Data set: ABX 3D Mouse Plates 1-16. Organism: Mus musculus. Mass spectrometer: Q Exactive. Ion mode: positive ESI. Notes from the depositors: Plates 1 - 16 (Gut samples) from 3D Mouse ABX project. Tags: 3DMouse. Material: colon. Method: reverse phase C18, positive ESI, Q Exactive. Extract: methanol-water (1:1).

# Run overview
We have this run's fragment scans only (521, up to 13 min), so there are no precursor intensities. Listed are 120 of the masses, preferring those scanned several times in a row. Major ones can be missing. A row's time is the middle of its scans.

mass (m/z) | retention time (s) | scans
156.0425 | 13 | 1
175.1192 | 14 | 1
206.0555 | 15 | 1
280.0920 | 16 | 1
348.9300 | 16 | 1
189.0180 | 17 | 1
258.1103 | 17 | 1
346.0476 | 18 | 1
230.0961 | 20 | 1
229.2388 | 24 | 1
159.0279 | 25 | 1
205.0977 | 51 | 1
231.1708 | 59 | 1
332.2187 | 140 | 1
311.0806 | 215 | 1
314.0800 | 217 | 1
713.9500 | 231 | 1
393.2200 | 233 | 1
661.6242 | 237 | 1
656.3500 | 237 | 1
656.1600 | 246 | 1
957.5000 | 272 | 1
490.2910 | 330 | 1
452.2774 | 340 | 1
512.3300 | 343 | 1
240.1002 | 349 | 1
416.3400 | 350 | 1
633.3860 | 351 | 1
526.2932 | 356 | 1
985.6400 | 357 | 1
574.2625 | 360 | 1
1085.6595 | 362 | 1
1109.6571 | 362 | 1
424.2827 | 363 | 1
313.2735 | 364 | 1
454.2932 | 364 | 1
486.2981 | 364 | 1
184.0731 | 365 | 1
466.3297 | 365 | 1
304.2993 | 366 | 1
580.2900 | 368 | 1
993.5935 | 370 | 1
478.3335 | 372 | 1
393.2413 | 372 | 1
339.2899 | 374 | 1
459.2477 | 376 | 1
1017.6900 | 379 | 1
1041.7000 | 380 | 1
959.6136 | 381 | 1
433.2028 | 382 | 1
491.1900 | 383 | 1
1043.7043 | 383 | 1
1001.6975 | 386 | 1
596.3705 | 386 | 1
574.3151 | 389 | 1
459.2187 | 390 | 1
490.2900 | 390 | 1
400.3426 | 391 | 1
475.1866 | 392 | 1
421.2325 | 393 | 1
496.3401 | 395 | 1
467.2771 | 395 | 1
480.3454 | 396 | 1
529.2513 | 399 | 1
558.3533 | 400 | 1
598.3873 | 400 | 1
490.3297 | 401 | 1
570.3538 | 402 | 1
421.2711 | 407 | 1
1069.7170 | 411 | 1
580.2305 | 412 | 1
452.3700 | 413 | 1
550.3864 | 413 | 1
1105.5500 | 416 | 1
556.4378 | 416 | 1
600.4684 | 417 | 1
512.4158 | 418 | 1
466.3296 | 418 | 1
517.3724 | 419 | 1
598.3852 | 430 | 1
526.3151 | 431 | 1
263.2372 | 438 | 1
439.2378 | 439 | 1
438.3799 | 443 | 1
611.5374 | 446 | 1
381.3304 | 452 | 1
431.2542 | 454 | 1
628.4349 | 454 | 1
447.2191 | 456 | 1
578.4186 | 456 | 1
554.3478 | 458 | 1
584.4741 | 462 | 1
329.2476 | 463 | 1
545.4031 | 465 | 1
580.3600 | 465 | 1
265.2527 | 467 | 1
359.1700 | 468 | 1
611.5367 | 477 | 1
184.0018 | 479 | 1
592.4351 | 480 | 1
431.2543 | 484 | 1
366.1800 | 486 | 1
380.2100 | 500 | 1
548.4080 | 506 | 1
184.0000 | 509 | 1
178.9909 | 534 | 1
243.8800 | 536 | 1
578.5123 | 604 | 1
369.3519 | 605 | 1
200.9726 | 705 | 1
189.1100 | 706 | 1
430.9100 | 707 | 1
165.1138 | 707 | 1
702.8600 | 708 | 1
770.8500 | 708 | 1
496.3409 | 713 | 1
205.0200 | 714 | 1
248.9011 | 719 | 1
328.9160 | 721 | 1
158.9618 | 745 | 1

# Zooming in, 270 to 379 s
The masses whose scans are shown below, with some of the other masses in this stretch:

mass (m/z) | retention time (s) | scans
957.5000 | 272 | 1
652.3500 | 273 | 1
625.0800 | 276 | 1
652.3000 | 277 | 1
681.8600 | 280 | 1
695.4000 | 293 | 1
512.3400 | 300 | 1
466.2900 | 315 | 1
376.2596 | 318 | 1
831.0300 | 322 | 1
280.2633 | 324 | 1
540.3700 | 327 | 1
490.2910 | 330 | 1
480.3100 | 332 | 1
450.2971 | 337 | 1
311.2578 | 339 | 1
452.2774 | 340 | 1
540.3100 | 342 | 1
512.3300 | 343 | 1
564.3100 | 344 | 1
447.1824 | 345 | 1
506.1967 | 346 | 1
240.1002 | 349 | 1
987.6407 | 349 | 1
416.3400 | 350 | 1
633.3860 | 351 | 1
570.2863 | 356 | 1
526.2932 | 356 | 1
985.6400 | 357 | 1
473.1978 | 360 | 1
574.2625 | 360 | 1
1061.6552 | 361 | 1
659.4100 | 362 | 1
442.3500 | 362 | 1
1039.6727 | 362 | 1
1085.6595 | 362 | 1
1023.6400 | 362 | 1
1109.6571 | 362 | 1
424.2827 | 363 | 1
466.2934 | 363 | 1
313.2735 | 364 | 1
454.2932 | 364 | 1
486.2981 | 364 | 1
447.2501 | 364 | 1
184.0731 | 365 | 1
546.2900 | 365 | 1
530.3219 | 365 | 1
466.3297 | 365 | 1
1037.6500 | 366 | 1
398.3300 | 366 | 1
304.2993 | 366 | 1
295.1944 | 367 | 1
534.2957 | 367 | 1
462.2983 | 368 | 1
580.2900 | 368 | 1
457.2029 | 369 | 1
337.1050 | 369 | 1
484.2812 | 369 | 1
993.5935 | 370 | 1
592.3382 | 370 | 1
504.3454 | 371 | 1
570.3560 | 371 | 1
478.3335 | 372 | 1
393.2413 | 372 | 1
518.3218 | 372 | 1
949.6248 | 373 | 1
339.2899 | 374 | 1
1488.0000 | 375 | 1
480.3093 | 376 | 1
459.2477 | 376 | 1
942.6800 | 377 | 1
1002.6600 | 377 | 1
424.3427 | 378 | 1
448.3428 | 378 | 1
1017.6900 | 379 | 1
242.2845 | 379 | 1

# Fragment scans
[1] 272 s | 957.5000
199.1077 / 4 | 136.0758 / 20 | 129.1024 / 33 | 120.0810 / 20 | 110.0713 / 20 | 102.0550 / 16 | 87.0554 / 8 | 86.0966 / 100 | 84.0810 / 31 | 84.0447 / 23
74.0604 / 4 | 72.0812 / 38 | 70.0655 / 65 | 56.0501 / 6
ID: Fragments with one fitting formula: 136.0758 C8H10NO+, 129.1024 C6H13N2O+, 120.0810 C8H10N+, 110.0713 C5H8N3+, 102.0550 C4H8NO2+, 87.0554 C3H7N2O+, 86.0966 C5H12N+, 84.0810 C5H10N+, 84.0447 C4H6NO+, 72.0812 C4H10N+, 70.0655 C4H8N+, 56.0501 C3H6N+. Often a marker: 136.0758 (tyrosine immonium), 120.0810 (phenylalanine immonium), 110.0713 (histidine immonium); isomers are possible. No confident formula. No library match.

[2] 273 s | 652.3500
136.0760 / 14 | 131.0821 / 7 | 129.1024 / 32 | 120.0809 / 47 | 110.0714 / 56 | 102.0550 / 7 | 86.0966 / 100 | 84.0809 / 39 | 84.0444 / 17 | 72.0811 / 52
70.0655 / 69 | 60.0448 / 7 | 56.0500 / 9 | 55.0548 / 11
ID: Fragments with one fitting formula: 136.0760 C8H10NO+, 131.0821 C5H11N2O2+, 129.1024 C6H13N2O+, 120.0809 C8H10N+, 110.0714 C5H8N3+, 102.0550 C4H8NO2+, 86.0966 C5H12N+, 84.0809 C5H10N+, 84.0444 C4H6NO+, 72.0811 C4H10N+, 70.0655 C4H8N+, 60.0448 C2H6NO+, 56.0500 C3H6N+, 55.0548 C4H7+. Often a marker: 120.0809 (phenylalanine immonium), 110.0714 (histidine immonium), 86.0966 (leucine or isoleucine immonium); isomers are possible. Formula candidates: C38H46N5O5+ 0.09. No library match.

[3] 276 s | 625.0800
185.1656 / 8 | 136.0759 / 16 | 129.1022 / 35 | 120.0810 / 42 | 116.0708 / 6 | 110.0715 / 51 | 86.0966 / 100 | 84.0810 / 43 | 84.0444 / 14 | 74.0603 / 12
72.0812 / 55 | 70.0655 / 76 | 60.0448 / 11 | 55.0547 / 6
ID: Fragments with one fitting formula: 136.0759 C8H10NO+, 129.1022 C6H13N2O+, 120.0810 C8H10N+, 116.0708 C5H10NO2+, 110.0715 C5H8N3+, 86.0966 C5H12N+, 84.0810 C5H10N+, 84.0444 C4H6NO+, 74.0603 C3H8NO+, 72.0812 C4H10N+, 70.0655 C4H8N+, 60.0448 C2H6NO+, 55.0547 C4H7+. Often a marker: 136.0759 (tyrosine immonium), 120.0810 (phenylalanine immonium), 110.0715 (histidine immonium); isomers are possible. No confident formula. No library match.

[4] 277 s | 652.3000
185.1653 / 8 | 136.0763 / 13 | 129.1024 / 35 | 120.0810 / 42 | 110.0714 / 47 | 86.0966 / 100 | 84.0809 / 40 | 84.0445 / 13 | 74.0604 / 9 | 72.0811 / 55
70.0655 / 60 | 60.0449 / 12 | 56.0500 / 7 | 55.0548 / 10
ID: Fragments with one fitting formula: 136.0763 C8H10NO+, 129.1024 C6H13N2O+, 120.0810 C8H10N+, 110.0714 C5H8N3+, 86.0966 C5H12N+, 84.0809 C5H10N+, 84.0445 C4H6NO+, 74.0604 C3H8NO+, 72.0811 C4H10N+, 70.0655 C4H8N+, 60.0449 C2H6NO+, 56.0500 C3H6N+, 55.0548 C4H7+. Often a marker: 120.0810 (phenylalanine immonium), 110.0714 (histidine immonium), 86.0966 (leucine or isoleucine immonium); isomers are possible. No confident formula. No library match.

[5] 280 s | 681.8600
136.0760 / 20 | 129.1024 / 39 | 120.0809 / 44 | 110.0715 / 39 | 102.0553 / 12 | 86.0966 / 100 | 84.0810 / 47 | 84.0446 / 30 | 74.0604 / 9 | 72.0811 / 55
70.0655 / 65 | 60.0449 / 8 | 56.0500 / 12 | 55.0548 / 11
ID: Fragments with one fitting formula: 136.0760 C8H10NO+, 129.1024 C6H13N2O+, 120.0809 C8H10N+, 110.0715 C5H8N3+, 102.0553 C4H8NO2+, 86.0966 C5H12N+, 84.0810 C5H10N+, 84.0446 C4H6NO+, 74.0604 C3H8NO+, 72.0811 C4H10N+, 70.0655 C4H8N+, 60.0449 C2H6NO+, 56.0500 C3H6N+, 55.0548 C4H7+. Often a marker: 136.0760 (tyrosine immonium), 120.0809 (phenylalanine immonium), 110.0715 (histidine immonium); isomers are possible. No confident formula. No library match.

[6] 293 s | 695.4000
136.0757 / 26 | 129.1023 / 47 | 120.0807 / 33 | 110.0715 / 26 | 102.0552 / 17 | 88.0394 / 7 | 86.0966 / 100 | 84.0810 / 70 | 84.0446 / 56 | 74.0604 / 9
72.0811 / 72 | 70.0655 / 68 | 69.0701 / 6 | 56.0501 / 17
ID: Tentative composition C33H55N6O10+. Another ion of the same compound would help confirm this.
Peak assignments: 56.0501: C3H6N+; 69.0701: C5H9+; 70.0655: C4H8N+; 72.0811: C4H10N+; 74.0604: C3H8NO+; 84.0446: C4H6NO+; 84.0810: C5H10N+; 86.0966: C5H12N+; 88.0394: C3H6NO2+; 102.0552: C4H8NO2+; 110.0715: C5H8N3+; 120.0807: C8H10N+; 129.1023: C6H13N2O+; 136.0757: C8H10NO+

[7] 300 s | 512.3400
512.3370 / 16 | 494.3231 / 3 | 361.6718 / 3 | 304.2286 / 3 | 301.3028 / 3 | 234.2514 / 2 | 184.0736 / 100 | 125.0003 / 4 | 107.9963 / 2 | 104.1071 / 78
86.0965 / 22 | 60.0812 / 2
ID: Fragments with one fitting formula: 104.1071 C5H14NO+, 86.0965 C5H12N+. Often a marker: 104.1071 (choline); isomers are possible. No confident formula. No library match.

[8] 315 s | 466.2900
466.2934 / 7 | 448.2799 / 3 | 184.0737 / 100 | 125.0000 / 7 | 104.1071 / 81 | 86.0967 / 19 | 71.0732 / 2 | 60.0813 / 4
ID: Fragments with one fitting formula: 104.1071 C5H14NO+, 86.0967 C5H12N+. Often a marker: 104.1071 (choline); isomers are possible. No confident formula. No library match.

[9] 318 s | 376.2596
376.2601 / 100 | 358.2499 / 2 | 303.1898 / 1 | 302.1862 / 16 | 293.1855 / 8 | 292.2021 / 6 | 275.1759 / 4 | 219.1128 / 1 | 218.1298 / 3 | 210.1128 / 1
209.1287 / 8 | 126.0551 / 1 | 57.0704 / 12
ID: [M+H]+ of C21H33N3O3, probably CC(C)(C)C(=O)Nc1cc(NC(=O)C(C)(C)C)cc(NC(=O)C(C)(C)C)c1. Class: Benzene and substituted derivatives.
Possible structures for C21H33N3O3 [M+H]+ (probability): CC(C)(C)C(=O)Nc1cc(NC(=O)C(C)(C)C)cc(NC(=O)C(C)(C)C)c1 (74%); none of these (26%)
Peak assignments: 57.0704: C4H9+ from *C(C)(C)C; 126.0551: C6H8NO2+; 209.1287: C11H17N2O2+ (loss of C10H17NO); 210.1128: C11H16NO3+ (loss of C10H18N2); 218.1298: C12H16N3O+ (loss of C9H18O2); 219.1128: C12H15N2O2+ (loss of C9H19NO); 275.1759: C16H23N2O2+ from *c1cc(NC(=O)C(C)(C)C)cc(NC(=O)C(C)(C)C)c1; 292.2021: C16H26N3O2+ from *Nc1cc(NC(=O)C(C)(C)C)cc(NC(=O)C(C)(C)C)c1; 293.1855: C16H25N2O3+ (loss of C5H9N); 302.1862: C17H24N3O2+ (loss of C4H10O); 358.2499: C21H32N3O2+ (loss of H2O); 376.2601: precursor

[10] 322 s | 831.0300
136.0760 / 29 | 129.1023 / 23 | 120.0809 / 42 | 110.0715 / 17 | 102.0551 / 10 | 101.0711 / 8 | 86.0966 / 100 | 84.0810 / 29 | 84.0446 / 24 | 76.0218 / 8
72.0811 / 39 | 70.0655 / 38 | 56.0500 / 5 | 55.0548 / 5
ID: Fragments with one fitting formula: 136.0760 C8H10NO+, 129.1023 C6H13N2O+, 120.0809 C8H10N+, 110.0715 C5H8N3+, 102.0551 C4H8NO2+, 101.0711 C4H9N2O+, 86.0966 C5H12N+, 84.0810 C5H10N+, 84.0446 C4H6NO+, 72.0811 C4H10N+, 70.0655 C4H8N+, 56.0500 C3H6N+, 55.0548 C4H7+. Often a marker: 136.0760 (tyrosine immonium), 120.0809 (phenylalanine immonium), 110.0715 (histidine immonium); isomers are possible. No confident formula. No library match.

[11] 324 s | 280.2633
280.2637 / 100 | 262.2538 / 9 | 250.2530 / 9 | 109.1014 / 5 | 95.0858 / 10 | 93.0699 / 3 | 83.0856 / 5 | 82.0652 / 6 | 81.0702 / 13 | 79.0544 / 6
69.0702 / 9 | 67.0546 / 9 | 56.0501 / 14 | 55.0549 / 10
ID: A weak lead: SPB 18:2;O2, C18H35NO2, [M+H-H2O]+.
Peak assignments: 55.0549: C4H7+; 56.0501: C3H6N+; 67.0546: C5H7+; 69.0702: C5H9+; 79.0544: C6H7+; 81.0702: C6H9+ (loss of C12H25NO); 82.0652: C5H8N+ (loss of C13H26O); 83.0856: C6H11+ (loss of C12H23NO); 93.0699: C7H9+ (loss of C11H25NO); 95.0858: C7H11+ (loss of C11H23NO); 109.1014: C8H13+ (loss of C10H21NO); 250.2530: C17H32N+ (loss of CH2O); 262.2538: C18H32N+ (loss of H2O); 280.2637: precursor

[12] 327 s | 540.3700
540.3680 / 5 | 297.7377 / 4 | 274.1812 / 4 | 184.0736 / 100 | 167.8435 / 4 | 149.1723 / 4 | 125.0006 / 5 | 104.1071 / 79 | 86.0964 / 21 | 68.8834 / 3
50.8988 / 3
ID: Fragments with one fitting formula: 104.1071 C5H14NO+, 86.0964 C5H12N+. Often a marker: 104.1071 (choline); isomers are possible. Formula candidates: C33H50NO5+ 0.26. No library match.

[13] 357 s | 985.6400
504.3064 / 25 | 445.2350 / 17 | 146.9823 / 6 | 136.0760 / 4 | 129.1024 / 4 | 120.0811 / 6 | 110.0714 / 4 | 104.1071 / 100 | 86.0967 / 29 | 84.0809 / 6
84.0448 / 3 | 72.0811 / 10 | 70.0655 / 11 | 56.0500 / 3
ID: Fragments with one fitting formula: 120.0811 C8H10N+, 104.1071 C5H14NO+, 86.0967 C5H12N+, 84.0809 C5H10N+, 72.0811 C4H10N+, 70.0655 C4H8N+. Often a marker: 104.1071 (choline), 86.0967 (leucine or isoleucine immonium); isomers are possible. No confident formula. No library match.

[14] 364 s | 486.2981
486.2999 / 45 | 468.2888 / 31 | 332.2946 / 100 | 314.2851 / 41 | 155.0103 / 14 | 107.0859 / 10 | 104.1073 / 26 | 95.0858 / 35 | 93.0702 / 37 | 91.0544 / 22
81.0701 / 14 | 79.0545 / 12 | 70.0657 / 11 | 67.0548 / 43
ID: A weak lead: LPE O-20:5, C25H44NO6P, [M+H]+.
Peak assignments: 67.0548: C5H7+; 70.0657: C4H8N+; 79.0545: C6H7+; 81.0701: C6H9+; 91.0544: C7H7+; 93.0702: C7H9+; 95.0858: C7H11+; 104.1073: C5H14NO+; 107.0859: C8H11+; 155.0103: C3H8O5P+; 314.2851: C22H36N+ (loss of C3H9O6P); 332.2946: C22H38NO+ (loss of C3H7O5P); 468.2888: C25H43NO5P+ (loss of H2O); 486.2999: precursor

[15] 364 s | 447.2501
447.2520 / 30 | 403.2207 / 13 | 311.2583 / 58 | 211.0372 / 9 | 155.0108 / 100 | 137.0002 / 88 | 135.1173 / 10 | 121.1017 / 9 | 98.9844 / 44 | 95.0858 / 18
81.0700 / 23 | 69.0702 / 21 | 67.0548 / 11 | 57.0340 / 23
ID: Tentative composition C22H40O7P+. This scan alone may not settle the call.
Peak assignments: 57.0340: C3H5O+; 67.0548: C5H7+; 69.0702: C5H9+; 81.0700: C6H9+; 95.0858: C7H11+; 98.9844: H4O4P+; 121.1017: C9H13+; 135.1173: C10H15+; 137.0002: C3H6O4P+; 155.0108: C3H8O5P+; 211.0372: C6H12O6P+; 311.2583: C19H35O3+ (loss of C3H5O4P); 447.2520: precursor

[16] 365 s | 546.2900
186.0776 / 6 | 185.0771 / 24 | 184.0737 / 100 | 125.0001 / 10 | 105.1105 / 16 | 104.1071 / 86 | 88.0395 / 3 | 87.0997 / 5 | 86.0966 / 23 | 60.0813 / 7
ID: Fragments with one fitting formula: 104.1071 C5H14NO+, 86.0966 C5H12N+, 60.0813 C3H10N+. Often a marker: 104.1071 (choline); isomers are possible. No confident formula. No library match.

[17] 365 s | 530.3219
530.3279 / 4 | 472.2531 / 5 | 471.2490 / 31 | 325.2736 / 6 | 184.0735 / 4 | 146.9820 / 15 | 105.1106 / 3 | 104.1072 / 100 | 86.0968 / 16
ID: A weak lead: LPC 17:1, C25H50NO7P, [M+Na]+.
Peak assignments: 86.0968: C5H12N+; 104.1072: C5H14NO+; 146.9820: C2H5NaO4P+; 325.2736: C20H37O3+; 471.2490: C22H41NaO7P+ (loss of C3H9N); 530.3279: precursor

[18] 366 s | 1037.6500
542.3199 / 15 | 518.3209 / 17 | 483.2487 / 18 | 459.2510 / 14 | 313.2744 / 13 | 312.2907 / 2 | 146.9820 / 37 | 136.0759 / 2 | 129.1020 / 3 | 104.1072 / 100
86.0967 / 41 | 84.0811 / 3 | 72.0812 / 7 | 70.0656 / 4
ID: Fragments with one fitting formula: 104.1072 C5H14NO+, 86.0967 C5H12N+, 72.0812 C4H10N+. Often a marker: 104.1072 (choline), 86.0967 (leucine or isoleucine immonium); isomers are possible. No confident formula. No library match.

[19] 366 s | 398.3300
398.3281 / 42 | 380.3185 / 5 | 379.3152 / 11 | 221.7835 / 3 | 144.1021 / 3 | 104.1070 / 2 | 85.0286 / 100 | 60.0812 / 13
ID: Fragments with one fitting formula: 85.0286 C4H5O2+, 60.0812 C3H10N+. Often a marker: 85.0286 (the acylcarnitine marker); isomers are possible. No confident formula. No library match.

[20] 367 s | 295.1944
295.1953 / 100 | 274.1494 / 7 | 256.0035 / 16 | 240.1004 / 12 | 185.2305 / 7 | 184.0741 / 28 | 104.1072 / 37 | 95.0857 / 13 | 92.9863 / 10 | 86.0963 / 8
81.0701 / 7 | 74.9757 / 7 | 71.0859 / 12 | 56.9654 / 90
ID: Fragments with one fitting formula: 95.0857 C7H11+, 86.0963 C5H12N+, 81.0701 C6H9+, 71.0859 C5H11+. No confident formula. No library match.

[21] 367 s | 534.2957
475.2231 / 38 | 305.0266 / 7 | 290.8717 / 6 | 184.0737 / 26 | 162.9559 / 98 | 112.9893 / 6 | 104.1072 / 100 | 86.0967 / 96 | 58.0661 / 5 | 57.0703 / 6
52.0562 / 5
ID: Likely the lipid LPC 16:0 or its isomer PC O-16:0 (C24H50NO7P, [M+K]+).
Peak assignments: 57.0703: C4H9+; 58.0661: C3H8N+; 86.0967: C5H12N+; 104.1072: C5H14NO+; 162.9559: C2H5KO4P+; 475.2231: C21H41KO7P+ (loss of C3H9N)

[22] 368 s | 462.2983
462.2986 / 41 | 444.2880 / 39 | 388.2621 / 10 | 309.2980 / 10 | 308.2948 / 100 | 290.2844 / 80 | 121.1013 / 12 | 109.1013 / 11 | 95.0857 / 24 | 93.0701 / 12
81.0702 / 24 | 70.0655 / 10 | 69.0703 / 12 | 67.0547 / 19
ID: Likely the lipid LPE O-18:3 (C23H44NO6P, [M+H]+).
Peak assignments: 67.0547: C5H7+; 69.0703: C5H9+; 70.0655: C4H8N+; 81.0702: C6H9+; 93.0701: C7H9+; 95.0857: C7H11+; 109.1013: C8H13+; 121.1013: C9H13+; 290.2844: C20H36N+ (loss of C3H9O6P); 308.2948: C20H38NO+ (loss of C3H7O5P); 388.2621: C20H39NO4P+ (loss of C3H6O2); 444.2880: C23H43NO5P+ (loss of H2O); 462.2986: precursor

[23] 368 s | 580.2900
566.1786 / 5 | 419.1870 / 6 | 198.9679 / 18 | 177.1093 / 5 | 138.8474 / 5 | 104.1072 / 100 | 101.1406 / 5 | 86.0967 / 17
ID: Fragments with one fitting formula: 104.1072 C5H14NO+, 86.0967 C5H12N+. Often a marker: 104.1072 (choline), 86.0967 (leucine or isoleucine immonium); isomers are possible. No confident formula. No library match.

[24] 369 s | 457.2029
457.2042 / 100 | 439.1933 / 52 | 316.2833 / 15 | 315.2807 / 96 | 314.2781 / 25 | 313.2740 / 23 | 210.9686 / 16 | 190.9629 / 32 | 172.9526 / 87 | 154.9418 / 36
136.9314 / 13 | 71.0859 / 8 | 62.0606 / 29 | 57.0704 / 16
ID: Neutral losses: H2O to 439.1933. Fragments with one fitting formula: 71.0859 C5H11+, 62.0606 C2H8NO+, 57.0704 C4H9+. No confident formula. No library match.

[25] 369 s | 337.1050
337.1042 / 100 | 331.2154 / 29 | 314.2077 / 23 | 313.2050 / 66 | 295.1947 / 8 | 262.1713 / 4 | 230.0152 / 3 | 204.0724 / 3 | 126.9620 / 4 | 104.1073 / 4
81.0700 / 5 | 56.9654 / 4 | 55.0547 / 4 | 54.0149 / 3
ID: Tentative composition C18H18NaO5+. This scan alone may not settle the call. Some main peaks are unassigned, so the spectrum may be mixed.

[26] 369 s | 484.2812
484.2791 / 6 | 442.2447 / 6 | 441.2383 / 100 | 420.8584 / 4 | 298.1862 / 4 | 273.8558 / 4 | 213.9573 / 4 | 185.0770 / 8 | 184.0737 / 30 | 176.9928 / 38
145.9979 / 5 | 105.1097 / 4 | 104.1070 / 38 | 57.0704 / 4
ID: Elutes with scan 22, and the two masses fit one molecule, C23H44NO6P, as [M+H]+ there and [M+Na]+ here. A weak lead: LPE O-18:3, C23H44NO6P, [M+Na]+.
Peak assignments: 104.1070: C5H14NO+; 145.9979: C2H6NNaO3P+; 176.9928: C3H7NaO5P+; 441.2383: C21H39NaO6P+ (loss of C2H5N); 484.2791: precursor

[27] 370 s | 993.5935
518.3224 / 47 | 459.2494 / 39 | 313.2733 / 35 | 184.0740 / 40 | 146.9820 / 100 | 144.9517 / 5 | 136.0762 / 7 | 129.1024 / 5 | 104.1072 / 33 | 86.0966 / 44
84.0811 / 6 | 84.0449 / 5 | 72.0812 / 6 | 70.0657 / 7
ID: Fragments with one fitting formula: 136.0762 C8H10NO+, 129.1024 C6H13N2O+, 104.1072 C5H14NO+, 86.0966 C5H12N+, 84.0811 C5H10N+, 84.0449 C4H6NO+, 72.0812 C4H10N+, 70.0657 C4H8N+. Often a marker: 104.1072 (choline); isomers are possible. No confident formula. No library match.

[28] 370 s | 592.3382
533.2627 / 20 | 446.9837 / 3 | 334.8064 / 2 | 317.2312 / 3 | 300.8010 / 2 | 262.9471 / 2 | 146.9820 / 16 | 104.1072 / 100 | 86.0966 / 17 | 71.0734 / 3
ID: Likely the lipid LPC 22:5 (C30H52NO7P, [M+Na]+).
Peak assignments: 86.0966: C5H12N+; 104.1072: C5H14NO+; 146.9820: C2H5NaO4P+

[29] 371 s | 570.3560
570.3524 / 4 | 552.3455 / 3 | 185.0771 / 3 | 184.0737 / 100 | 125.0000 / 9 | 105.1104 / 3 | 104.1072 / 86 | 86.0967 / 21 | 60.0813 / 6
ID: Appears at about the same time as scan 28, and the two masses fit one molecule, C30H52NO7P, as [M+Na]+ there and [M+H]+ here. lysophosphatidylcholine; LPC 22:5; C30H52NO7P; [M+H]+.
Peak assignments: 60.0813: C3H10N+; 86.0967: C5H12N+; 104.1072: C5H14NO+; 125.0000: C2H6O4P+; 184.0737: C5H15NO4P+; 570.3524: precursor

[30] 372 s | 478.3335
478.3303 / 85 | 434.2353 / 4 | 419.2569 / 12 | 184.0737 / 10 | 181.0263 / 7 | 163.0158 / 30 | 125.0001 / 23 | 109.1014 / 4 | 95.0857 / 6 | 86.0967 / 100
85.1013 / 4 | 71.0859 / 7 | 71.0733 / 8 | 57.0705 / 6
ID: Fragments with one fitting formula: 95.0857 C7H11+, 86.0967 C5H12N+, 71.0859 C5H11+, 57.0705 C4H9+. No confident formula. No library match.

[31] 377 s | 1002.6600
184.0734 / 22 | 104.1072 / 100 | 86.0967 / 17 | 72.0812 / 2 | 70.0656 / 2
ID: Fragments with one fitting formula: 104.1072 C5H14NO+, 86.0967 C5H12N+. Often a marker: 104.1072 (choline); isomers are possible. No confident formula. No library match.

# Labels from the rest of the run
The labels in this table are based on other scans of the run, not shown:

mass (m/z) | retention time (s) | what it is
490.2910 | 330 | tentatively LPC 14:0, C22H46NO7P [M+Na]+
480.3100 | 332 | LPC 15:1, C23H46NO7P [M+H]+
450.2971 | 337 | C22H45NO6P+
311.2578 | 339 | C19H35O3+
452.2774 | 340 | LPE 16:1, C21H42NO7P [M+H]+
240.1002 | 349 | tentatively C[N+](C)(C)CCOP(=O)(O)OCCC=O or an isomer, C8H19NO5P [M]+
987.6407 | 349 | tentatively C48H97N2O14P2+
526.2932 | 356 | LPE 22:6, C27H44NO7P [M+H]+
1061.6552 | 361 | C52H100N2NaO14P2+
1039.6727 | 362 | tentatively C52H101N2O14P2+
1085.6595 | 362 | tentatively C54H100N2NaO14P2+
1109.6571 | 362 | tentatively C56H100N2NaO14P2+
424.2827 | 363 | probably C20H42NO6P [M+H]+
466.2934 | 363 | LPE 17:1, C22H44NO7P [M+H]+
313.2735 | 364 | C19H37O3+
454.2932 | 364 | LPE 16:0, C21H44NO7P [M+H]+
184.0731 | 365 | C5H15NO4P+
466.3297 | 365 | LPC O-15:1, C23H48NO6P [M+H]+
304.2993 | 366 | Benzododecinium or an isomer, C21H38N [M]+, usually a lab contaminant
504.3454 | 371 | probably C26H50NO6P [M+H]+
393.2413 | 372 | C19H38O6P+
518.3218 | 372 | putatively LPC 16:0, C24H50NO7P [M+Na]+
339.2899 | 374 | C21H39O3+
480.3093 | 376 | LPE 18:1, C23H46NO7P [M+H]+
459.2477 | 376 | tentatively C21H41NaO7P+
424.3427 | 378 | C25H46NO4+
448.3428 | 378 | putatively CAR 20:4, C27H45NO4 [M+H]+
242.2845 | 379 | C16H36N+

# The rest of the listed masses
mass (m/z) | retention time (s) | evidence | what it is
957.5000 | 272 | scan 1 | not assigned
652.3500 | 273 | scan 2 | not assigned
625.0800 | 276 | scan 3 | not assigned
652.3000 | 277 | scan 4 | not assigned
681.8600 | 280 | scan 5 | not assigned
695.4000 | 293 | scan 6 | tentatively C33H55N6O10+
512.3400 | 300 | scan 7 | not assigned
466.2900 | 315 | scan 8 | not assigned
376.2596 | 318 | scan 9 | likely CC(C)(C)C(=O)Nc1cc(NC(=O)C(C)(C)C)cc(NC(=O)C(C)(C)C)c1, C21H33N3O3 [M+H]+, usually a lab contaminant
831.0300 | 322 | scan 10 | not assigned
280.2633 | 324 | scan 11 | tentatively SPB 18:2;O2, C18H35NO2 [M+H-H2O]+
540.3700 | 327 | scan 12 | not assigned
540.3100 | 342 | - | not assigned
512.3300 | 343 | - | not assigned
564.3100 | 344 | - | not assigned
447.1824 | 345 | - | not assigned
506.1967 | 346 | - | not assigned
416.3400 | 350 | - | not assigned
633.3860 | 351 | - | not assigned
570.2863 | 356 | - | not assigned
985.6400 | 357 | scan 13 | not assigned
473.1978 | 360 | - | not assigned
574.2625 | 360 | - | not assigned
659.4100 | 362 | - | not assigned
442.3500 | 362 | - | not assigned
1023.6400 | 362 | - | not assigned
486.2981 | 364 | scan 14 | tentatively LPE O-20:5, C25H44NO6P [M+H]+
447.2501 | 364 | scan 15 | tentatively C22H40O7P+
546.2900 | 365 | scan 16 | not assigned
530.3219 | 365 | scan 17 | tentatively LPC 17:1, C25H50NO7P [M+Na]+, often an added standard
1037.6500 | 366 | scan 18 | not assigned
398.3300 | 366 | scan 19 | not assigned
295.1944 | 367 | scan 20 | not assigned
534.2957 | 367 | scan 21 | likely LPC 16:0 or its isomer PC O-16:0, C24H50NO7P [M+K]+, often an added standard
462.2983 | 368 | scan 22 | likely LPE O-18:3, C23H44NO6P [M+H]+
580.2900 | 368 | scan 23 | not assigned
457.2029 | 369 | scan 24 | not assigned
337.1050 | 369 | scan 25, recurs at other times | tentatively C18H18NaO5+ (the spectrum may be mixed) (perhaps background, or a peak's tail)
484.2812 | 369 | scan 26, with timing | probably [M+Na]+ of the molecule that gives 462.2983 (likely LPE O-18:3)
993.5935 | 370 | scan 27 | not assigned
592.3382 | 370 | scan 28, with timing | probably [M+Na]+ of the molecule that gives 570.3560 (LPC 22:5)
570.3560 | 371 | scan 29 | LPC 22:5, C30H52NO7P [M+H]+
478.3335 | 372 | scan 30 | not assigned
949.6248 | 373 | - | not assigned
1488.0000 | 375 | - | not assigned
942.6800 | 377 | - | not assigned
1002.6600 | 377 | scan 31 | not assigned
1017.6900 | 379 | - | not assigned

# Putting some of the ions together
- At 368 s, 2 masses probably come from one molecule, likely LPE O-18:3 (C23H44NO6P): 462.2983 [M+H]+ and 484.2812 [M+Na]+.
- At 371 s, 2 masses probably come from one molecule, LPC 22:5 (C30H52NO7P): 570.3560 [M+H]+ and 592.3382 [M+Na]+.